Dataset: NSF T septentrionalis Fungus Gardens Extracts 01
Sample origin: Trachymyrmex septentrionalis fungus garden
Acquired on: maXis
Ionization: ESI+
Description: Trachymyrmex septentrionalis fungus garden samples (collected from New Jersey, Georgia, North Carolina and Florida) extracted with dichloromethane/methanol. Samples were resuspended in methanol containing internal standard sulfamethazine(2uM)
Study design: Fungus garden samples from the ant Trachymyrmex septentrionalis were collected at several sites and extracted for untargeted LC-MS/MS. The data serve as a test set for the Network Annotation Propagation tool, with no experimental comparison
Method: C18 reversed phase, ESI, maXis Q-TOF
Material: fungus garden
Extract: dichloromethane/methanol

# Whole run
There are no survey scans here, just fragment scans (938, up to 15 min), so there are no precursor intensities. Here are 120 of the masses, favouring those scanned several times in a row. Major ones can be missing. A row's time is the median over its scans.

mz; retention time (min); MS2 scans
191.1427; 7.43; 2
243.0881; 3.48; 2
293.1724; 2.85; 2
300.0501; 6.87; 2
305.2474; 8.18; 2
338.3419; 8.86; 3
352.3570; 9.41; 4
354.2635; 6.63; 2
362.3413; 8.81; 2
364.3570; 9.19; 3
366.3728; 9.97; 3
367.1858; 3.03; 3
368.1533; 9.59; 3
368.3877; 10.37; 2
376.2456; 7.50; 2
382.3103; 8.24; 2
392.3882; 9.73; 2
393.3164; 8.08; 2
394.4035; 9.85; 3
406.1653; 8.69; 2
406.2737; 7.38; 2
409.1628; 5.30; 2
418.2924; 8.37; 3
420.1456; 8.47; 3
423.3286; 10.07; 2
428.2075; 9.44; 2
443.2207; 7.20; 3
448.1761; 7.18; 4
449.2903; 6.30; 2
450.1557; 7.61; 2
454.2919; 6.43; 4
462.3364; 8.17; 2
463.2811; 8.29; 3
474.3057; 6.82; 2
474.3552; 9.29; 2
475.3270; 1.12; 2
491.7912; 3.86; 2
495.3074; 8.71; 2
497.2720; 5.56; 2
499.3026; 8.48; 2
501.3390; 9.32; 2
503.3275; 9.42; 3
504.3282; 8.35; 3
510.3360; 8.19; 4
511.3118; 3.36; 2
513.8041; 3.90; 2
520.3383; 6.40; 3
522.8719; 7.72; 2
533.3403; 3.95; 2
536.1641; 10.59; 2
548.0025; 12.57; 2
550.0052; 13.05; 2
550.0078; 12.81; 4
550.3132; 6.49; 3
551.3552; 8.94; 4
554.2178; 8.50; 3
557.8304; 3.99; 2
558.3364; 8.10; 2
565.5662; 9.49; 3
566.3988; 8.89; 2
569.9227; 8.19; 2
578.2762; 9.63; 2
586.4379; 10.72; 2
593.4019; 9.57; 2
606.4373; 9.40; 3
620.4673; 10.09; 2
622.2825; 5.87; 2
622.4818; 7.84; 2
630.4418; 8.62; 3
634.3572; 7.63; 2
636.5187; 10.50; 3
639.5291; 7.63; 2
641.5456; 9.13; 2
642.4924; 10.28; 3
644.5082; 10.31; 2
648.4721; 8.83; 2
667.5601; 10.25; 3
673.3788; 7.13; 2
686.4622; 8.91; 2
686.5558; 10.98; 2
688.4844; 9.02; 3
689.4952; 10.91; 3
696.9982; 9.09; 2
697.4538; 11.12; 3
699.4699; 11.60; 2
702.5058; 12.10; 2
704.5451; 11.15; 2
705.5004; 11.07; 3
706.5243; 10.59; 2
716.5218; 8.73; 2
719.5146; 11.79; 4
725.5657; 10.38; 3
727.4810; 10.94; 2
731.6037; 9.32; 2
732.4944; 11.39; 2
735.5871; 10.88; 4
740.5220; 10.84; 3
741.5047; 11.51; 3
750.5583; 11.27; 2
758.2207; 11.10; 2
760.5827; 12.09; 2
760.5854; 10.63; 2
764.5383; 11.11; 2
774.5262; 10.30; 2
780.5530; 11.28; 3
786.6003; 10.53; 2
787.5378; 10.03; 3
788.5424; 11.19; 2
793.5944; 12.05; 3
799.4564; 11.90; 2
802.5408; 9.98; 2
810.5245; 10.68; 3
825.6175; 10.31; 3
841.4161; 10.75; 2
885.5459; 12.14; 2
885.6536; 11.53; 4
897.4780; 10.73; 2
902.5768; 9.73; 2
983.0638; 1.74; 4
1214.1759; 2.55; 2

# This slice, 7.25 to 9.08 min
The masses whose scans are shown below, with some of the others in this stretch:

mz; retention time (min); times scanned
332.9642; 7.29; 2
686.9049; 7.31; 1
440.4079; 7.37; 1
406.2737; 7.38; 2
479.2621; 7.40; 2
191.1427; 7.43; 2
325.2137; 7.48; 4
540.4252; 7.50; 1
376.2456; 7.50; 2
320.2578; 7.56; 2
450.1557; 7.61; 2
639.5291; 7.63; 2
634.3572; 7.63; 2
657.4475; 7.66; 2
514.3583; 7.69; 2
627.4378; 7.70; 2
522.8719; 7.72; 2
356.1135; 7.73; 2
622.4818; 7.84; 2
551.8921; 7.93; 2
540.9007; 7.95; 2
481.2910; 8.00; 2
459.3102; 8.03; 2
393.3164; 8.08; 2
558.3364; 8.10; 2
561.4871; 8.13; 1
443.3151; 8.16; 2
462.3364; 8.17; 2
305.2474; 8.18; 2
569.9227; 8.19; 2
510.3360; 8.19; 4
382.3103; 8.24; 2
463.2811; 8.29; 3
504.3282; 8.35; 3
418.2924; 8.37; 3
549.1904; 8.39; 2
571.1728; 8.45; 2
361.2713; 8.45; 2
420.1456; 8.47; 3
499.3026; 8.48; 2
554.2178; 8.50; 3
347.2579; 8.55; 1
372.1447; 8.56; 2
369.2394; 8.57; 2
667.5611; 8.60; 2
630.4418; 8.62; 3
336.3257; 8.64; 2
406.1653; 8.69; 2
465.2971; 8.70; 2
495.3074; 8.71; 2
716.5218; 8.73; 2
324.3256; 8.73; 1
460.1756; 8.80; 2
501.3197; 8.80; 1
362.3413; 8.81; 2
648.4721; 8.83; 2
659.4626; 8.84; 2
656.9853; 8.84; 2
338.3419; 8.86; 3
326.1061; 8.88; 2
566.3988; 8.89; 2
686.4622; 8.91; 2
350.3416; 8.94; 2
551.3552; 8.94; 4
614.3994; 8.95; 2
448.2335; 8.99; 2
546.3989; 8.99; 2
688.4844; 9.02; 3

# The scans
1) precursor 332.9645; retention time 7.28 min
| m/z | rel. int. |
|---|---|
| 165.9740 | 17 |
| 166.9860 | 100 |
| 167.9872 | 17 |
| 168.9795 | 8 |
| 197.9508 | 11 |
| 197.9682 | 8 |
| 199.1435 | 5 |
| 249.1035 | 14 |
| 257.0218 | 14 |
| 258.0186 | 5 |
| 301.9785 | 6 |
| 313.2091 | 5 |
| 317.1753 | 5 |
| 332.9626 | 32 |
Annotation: Reads as inorganic or metal-containing ion.

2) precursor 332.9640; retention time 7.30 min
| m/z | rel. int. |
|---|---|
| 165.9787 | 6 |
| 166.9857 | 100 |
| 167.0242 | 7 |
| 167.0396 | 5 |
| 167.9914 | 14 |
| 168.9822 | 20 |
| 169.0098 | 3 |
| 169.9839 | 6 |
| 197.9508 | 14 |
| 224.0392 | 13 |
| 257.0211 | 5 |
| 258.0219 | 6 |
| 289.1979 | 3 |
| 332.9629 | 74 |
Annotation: Reads as inorganic or metal-containing ion.

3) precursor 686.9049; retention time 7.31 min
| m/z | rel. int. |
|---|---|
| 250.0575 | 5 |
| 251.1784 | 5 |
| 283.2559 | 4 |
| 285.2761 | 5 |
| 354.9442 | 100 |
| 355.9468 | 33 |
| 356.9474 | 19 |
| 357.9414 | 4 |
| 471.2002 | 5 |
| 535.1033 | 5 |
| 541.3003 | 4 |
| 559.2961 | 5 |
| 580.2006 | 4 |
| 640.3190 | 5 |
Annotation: Reads as inorganic or metal-containing ion. A better scan would help confirm this.

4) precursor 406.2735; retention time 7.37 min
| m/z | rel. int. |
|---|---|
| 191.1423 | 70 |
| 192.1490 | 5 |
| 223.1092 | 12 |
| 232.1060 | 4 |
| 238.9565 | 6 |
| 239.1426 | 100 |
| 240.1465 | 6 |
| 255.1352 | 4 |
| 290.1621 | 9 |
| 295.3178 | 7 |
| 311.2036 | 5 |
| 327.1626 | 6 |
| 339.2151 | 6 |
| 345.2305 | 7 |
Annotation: Ion formula probably C27H36NO2+. A better scan would help confirm this.
Assigned peaks:
191.1423: C13H19O+
239.1426: C17H19O+ (C10H17NO lost)

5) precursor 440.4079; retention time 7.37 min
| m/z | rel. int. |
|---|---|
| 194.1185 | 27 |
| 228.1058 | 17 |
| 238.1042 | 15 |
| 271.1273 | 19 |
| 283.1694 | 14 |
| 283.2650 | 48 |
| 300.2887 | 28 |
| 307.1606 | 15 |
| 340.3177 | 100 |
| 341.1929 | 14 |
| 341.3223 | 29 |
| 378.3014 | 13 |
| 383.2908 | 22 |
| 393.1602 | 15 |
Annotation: The ion is C27H54NO3+. A better scan would help confirm this.

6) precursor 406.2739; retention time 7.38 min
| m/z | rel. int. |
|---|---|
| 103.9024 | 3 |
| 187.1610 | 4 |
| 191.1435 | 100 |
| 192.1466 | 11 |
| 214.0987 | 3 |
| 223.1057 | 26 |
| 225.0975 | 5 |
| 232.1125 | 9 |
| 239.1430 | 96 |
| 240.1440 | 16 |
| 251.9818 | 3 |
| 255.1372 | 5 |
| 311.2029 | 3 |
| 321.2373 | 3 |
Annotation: C27H36NO2+; most likely C27H32O2 as [M+NH4]+. No structure assigned. Likely class: Benzene and substituted derivatives.
Assigned peaks:
191.1435: C13H19O+
232.1125: C17H14N+ (C10H22O2 lost)
239.1430: C17H19O+ (C10H17NO lost)
255.1372: C17H19O2+ (C10H17N lost)

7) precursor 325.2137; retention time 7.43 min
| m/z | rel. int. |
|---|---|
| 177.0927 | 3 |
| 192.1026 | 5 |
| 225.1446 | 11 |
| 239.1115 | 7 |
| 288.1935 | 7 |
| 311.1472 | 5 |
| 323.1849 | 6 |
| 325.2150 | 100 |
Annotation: The ion is C20H30NaO2+. This ion alone may not settle the call.

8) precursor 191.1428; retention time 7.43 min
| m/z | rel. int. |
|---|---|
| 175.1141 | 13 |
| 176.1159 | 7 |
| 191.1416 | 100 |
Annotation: The ion is C13H19O+. A better scan would help confirm this.

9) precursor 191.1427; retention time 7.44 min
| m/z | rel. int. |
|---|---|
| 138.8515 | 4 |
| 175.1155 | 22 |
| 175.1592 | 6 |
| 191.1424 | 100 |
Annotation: C13H19O+; most likely C13H18O as [M+H]+. No structure assigned.

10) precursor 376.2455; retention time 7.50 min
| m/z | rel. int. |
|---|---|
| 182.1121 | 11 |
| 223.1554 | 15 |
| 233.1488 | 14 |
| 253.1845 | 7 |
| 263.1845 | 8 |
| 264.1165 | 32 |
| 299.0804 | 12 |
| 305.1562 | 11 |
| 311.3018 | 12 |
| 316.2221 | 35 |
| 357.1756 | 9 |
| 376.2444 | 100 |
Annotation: Ion formula probably C20H35NNaO4+. A better scan would help confirm this.

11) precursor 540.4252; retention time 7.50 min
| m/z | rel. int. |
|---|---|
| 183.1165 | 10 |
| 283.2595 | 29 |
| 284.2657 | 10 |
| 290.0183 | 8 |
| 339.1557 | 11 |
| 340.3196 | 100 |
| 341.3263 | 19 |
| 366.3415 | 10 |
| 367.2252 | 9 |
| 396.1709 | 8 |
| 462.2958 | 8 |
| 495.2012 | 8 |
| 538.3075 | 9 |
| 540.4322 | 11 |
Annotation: Ion formula probably C31H58NO6+.
Assigned peaks:
183.1165: C14H15+
340.3196: C21H42NO2+

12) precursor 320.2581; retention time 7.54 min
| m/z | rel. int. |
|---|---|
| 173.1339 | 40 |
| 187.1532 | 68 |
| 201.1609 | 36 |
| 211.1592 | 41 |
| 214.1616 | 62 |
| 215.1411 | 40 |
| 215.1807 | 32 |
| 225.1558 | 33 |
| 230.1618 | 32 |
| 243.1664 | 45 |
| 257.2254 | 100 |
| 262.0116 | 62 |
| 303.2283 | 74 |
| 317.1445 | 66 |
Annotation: The ion is C20H34NO2+. Much of the strong signal is not assigned to this ion.

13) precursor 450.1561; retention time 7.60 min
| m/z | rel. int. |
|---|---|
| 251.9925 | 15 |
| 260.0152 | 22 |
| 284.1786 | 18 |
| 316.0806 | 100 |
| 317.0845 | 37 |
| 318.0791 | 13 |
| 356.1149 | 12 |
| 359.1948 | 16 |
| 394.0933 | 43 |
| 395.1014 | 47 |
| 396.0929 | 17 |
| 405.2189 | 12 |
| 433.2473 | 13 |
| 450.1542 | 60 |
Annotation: Ion formula probably C26H28NO2S2+. A better scan would help confirm this.
Assigned peaks:
316.0806: C17H18NOS2+ (C9H10O lost)
356.1149: C20H22NOS2+ (C6H6O lost)
394.0933: C22H20NO2S2+ (C4H8 lost)
395.1014: C22H21NO2S2+•
450.1542: C26H28NO2S2+ precursor

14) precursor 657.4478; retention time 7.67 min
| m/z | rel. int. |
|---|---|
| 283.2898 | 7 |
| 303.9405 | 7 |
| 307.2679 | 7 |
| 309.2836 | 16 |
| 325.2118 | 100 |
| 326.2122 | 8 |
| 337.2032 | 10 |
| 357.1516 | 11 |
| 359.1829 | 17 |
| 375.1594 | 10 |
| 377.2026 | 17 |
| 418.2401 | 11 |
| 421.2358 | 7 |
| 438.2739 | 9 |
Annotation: Ion formula probably C38H61N2O7+.
Assigned peaks:
325.2118: C17H29N2O4+

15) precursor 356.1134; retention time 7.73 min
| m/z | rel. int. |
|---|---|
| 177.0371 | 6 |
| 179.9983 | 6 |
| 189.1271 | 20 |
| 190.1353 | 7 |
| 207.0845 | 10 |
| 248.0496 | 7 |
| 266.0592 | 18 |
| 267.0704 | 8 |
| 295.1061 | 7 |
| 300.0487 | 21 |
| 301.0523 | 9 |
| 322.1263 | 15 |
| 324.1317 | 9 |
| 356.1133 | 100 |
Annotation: Ion formula probably C20H22NOS2+. A better scan would help confirm this.

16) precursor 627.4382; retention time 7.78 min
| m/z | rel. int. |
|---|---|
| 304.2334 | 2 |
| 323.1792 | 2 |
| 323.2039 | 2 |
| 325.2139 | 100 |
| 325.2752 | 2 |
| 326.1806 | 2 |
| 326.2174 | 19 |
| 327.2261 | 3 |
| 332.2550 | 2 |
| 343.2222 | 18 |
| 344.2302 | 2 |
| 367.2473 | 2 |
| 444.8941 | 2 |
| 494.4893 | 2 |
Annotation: Ion formula probably C40H60NaO4+. A better scan would help confirm this.
Assigned peaks:
325.2139: C20H30NaO2+

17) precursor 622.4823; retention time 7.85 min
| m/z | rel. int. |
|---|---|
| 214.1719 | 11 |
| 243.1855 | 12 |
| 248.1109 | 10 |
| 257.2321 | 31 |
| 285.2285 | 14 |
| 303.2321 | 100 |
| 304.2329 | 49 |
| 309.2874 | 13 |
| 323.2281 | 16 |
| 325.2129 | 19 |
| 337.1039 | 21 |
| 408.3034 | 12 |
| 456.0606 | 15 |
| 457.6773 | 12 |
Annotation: The ion is C40H64NO4+. A better scan would help confirm this.

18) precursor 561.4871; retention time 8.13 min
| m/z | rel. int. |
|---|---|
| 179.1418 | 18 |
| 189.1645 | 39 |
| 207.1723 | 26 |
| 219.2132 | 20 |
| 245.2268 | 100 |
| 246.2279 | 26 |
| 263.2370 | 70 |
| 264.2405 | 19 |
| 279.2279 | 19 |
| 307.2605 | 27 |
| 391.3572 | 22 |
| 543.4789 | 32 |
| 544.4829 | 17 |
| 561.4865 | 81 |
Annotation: The ion is C36H65O4+.
Assigned peaks:
189.1645: C14H21+
245.2268: C18H29+
263.2370: C18H31O+
391.3572: C26H47O2+ (C10H18O2 lost)
543.4789: C36H63O3+ (H2O lost)
544.4829: C36H64O3+•
561.4865: C36H65O4+ precursor

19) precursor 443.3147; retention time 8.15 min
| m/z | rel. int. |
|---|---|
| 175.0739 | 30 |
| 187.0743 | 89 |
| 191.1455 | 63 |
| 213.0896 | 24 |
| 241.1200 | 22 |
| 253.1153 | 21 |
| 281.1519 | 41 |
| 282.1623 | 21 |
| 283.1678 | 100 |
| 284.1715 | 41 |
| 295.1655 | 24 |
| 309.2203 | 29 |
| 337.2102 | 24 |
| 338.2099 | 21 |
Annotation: Ion formula probably C28H43O4+. Much of the strong signal is not assigned to this ion.

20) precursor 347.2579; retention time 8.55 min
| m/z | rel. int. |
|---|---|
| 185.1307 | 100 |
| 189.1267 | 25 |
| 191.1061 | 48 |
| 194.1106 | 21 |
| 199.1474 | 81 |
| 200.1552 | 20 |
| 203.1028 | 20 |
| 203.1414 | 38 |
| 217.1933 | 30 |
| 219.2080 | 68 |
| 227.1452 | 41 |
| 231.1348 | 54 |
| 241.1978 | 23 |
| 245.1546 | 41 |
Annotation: Ion formula probably C22H35O3+. Much of the strong signal is not assigned to this ion.

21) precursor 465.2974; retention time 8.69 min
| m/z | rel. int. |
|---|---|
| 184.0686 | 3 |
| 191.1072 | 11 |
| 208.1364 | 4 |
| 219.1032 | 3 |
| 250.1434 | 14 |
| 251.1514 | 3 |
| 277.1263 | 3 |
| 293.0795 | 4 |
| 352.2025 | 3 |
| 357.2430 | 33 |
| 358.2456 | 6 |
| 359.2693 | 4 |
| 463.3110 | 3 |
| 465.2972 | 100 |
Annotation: Ion formula probably C28H42NaO4+. This ion alone may not settle the call.
Assigned peaks:
191.1072: C12H15O2+
357.2430: C23H33O3+ (C5H9NaO lost)
465.2972: C28H42NaO4+ precursor

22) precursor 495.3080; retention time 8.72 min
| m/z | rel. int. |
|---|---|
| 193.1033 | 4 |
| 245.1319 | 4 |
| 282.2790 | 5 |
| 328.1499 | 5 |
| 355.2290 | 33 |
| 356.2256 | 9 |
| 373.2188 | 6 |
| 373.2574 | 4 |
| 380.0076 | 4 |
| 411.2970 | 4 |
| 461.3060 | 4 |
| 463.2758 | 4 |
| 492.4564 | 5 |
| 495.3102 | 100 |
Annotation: Ion formula probably C29H44NaO5+. A better scan would help confirm this.

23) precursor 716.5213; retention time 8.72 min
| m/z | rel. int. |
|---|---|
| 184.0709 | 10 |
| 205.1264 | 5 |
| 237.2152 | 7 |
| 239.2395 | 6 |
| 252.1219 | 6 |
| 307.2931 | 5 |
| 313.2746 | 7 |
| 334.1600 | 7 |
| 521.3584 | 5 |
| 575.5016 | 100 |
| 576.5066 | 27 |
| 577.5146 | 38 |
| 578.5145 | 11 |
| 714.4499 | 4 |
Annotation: The ion is C39H75NO8P+. Likely class: Glycerophospholipids.
Assigned peaks:
252.1219: C13H18NO4+
313.2746: C19H37O3+
521.3584: C27H54O7P+ (C12H21NO lost)
575.5016: C37H67O4+ (C2H8NO4P lost)
578.5145: C36H68NO4+ (C3H7O4P lost)

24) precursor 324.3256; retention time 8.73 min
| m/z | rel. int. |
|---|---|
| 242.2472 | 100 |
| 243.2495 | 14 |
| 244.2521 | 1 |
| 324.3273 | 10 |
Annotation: C21H42NO+; most likely C21H41NO as [M+H]+. No structure assigned.
Ranked candidates for C21H41NO [M+H]+:
0.10 CCCCCCCCCCCCCCC(=O)NC1CCCCC1 (in silico)
0.90 other
Assigned peaks:
242.2472: C15H32NO+ (C6H10 lost)
324.3273: C21H42NO+ precursor

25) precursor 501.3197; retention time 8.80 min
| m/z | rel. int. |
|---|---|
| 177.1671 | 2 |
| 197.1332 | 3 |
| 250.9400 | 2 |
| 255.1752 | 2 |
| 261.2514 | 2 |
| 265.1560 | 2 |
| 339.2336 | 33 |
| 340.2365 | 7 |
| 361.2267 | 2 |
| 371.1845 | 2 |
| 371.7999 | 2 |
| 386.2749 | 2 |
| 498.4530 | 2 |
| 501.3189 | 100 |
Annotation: Ion formula probably C30H45O6+. A better scan would help confirm this.

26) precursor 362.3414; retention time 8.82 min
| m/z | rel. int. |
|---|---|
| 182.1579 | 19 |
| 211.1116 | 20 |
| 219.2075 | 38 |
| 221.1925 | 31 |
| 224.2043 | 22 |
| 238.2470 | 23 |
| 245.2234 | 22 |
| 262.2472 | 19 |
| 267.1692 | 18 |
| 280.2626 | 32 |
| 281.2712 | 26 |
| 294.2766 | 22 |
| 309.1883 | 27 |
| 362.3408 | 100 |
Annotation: C24H44NO+; most likely C24H43NO as [M+H]+. No structure assigned. Much of the strong signal is not assigned to this ion.

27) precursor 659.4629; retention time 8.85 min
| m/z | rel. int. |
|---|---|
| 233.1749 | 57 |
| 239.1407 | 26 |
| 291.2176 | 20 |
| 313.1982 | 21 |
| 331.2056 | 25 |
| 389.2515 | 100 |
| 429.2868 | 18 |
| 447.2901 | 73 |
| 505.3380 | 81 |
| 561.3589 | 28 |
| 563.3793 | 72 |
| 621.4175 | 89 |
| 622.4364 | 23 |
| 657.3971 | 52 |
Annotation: Ion formula probably C36H68O8P+. This ion alone may not settle the call.

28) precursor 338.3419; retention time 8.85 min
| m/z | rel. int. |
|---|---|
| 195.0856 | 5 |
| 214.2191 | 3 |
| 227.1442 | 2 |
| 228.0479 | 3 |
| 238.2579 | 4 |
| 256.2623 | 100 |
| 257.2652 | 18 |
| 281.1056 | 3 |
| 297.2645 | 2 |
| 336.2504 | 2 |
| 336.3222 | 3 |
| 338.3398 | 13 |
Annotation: [M+H]+ of C22H43NO; probably N-cyclohexylhexadecanamide, CCCCCCCCCCCCCCCC(=O)NC1CCCCC1 or a near isomer. Likely class: Fatty Acyls. A better scan would help confirm this.
Assigned peaks:
256.2623: C16H34NO+ (C6H10 lost)
338.3398: C22H44NO+ precursor

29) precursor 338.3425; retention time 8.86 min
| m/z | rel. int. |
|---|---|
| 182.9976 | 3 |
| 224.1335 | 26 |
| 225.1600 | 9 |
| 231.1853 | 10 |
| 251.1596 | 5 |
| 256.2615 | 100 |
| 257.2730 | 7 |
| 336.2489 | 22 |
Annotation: The ion is C22H44NO+. A better scan would help confirm this.

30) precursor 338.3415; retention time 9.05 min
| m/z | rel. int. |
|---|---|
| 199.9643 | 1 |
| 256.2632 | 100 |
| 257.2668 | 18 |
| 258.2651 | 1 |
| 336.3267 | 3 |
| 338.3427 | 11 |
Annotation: C22H44NO+; most likely C22H43NO as [M+H]+. No structure assigned.
Ranked candidates for C22H43NO [M+H]+:
0.59 N-cyclohexylhexadecanamide, CCCCCCCCCCCCCCCC(=O)NC1CCCCC1
0.41 other
Assigned peaks:
256.2632: C16H34NO+ (C6H10 lost)
338.3427: C22H44NO+ precursor

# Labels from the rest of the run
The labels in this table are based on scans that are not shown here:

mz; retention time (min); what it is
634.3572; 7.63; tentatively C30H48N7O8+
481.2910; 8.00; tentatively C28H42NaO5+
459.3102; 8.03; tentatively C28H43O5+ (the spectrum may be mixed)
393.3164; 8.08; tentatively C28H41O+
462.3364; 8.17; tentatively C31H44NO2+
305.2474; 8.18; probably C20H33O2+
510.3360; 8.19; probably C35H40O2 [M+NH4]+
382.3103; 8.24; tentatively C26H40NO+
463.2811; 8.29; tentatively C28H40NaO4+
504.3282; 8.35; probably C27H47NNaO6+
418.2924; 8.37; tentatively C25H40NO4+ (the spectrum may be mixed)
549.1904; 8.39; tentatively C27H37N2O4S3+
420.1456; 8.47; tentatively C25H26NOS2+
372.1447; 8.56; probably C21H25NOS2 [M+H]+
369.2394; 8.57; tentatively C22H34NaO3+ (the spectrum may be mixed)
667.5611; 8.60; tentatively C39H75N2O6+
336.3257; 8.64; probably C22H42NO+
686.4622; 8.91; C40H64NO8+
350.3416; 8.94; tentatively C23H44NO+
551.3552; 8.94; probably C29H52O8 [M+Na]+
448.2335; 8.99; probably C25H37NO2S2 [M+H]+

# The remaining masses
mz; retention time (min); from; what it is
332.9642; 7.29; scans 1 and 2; probably an inorganic or metal-containing ion
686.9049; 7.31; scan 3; probably an inorganic or metal-containing ion
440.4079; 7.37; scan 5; probably C27H54NO3+
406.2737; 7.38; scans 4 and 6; probably C27H32O2 [M+NH4]+
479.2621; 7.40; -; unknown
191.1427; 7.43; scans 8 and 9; probably C13H18O [M+H]+
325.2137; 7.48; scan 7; probably C20H30NaO2+
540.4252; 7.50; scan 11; tentatively C31H58NO6+
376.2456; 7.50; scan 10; tentatively C20H35NNaO4+
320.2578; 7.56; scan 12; probably C20H34NO2+ (the spectrum may be mixed)
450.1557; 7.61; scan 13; tentatively C26H28NO2S2+
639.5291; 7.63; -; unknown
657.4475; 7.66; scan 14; tentatively C38H61N2O7+
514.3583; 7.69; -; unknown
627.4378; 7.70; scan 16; tentatively C40H60NaO4+
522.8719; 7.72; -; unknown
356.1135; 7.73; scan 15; tentatively C20H22NOS2+
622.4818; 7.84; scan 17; probably C40H64NO4+
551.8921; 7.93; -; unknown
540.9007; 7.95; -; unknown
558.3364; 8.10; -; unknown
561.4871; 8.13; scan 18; C36H65O4+
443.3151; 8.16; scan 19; tentatively C28H43O4+ (the spectrum may be mixed)
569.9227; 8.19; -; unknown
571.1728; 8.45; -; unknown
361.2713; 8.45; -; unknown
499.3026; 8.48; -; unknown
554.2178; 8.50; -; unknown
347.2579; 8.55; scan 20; tentatively C22H35O3+ (the spectrum may be mixed)
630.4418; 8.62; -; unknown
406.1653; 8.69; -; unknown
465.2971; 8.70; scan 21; tentatively C28H42NaO4+
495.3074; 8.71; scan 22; tentatively C29H44NaO5+
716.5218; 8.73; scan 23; C39H75NO8P+
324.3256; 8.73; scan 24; probably C21H41NO [M+H]+
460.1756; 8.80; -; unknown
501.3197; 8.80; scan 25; tentatively C30H45O6+
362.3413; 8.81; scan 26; probably C24H43NO [M+H]+ (the spectrum may be mixed)
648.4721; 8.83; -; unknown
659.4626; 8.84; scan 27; tentatively C36H68O8P+
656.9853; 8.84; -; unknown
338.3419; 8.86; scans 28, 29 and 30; likely N-cyclohexylhexadecanamide or an isomer, C22H43NO [M+H]+, usually a lab contaminant
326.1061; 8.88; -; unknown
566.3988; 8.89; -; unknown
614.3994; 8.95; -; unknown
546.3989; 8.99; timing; probably [M+NH4]+ of the molecule that gives 551.3552 (C29H52O8)
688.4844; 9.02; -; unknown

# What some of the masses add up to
- At 8.94 min, 2 masses probably come from one molecule, C29H52O8: 551.3552 [M+Na]+ and 546.3989 [M+NH4]+.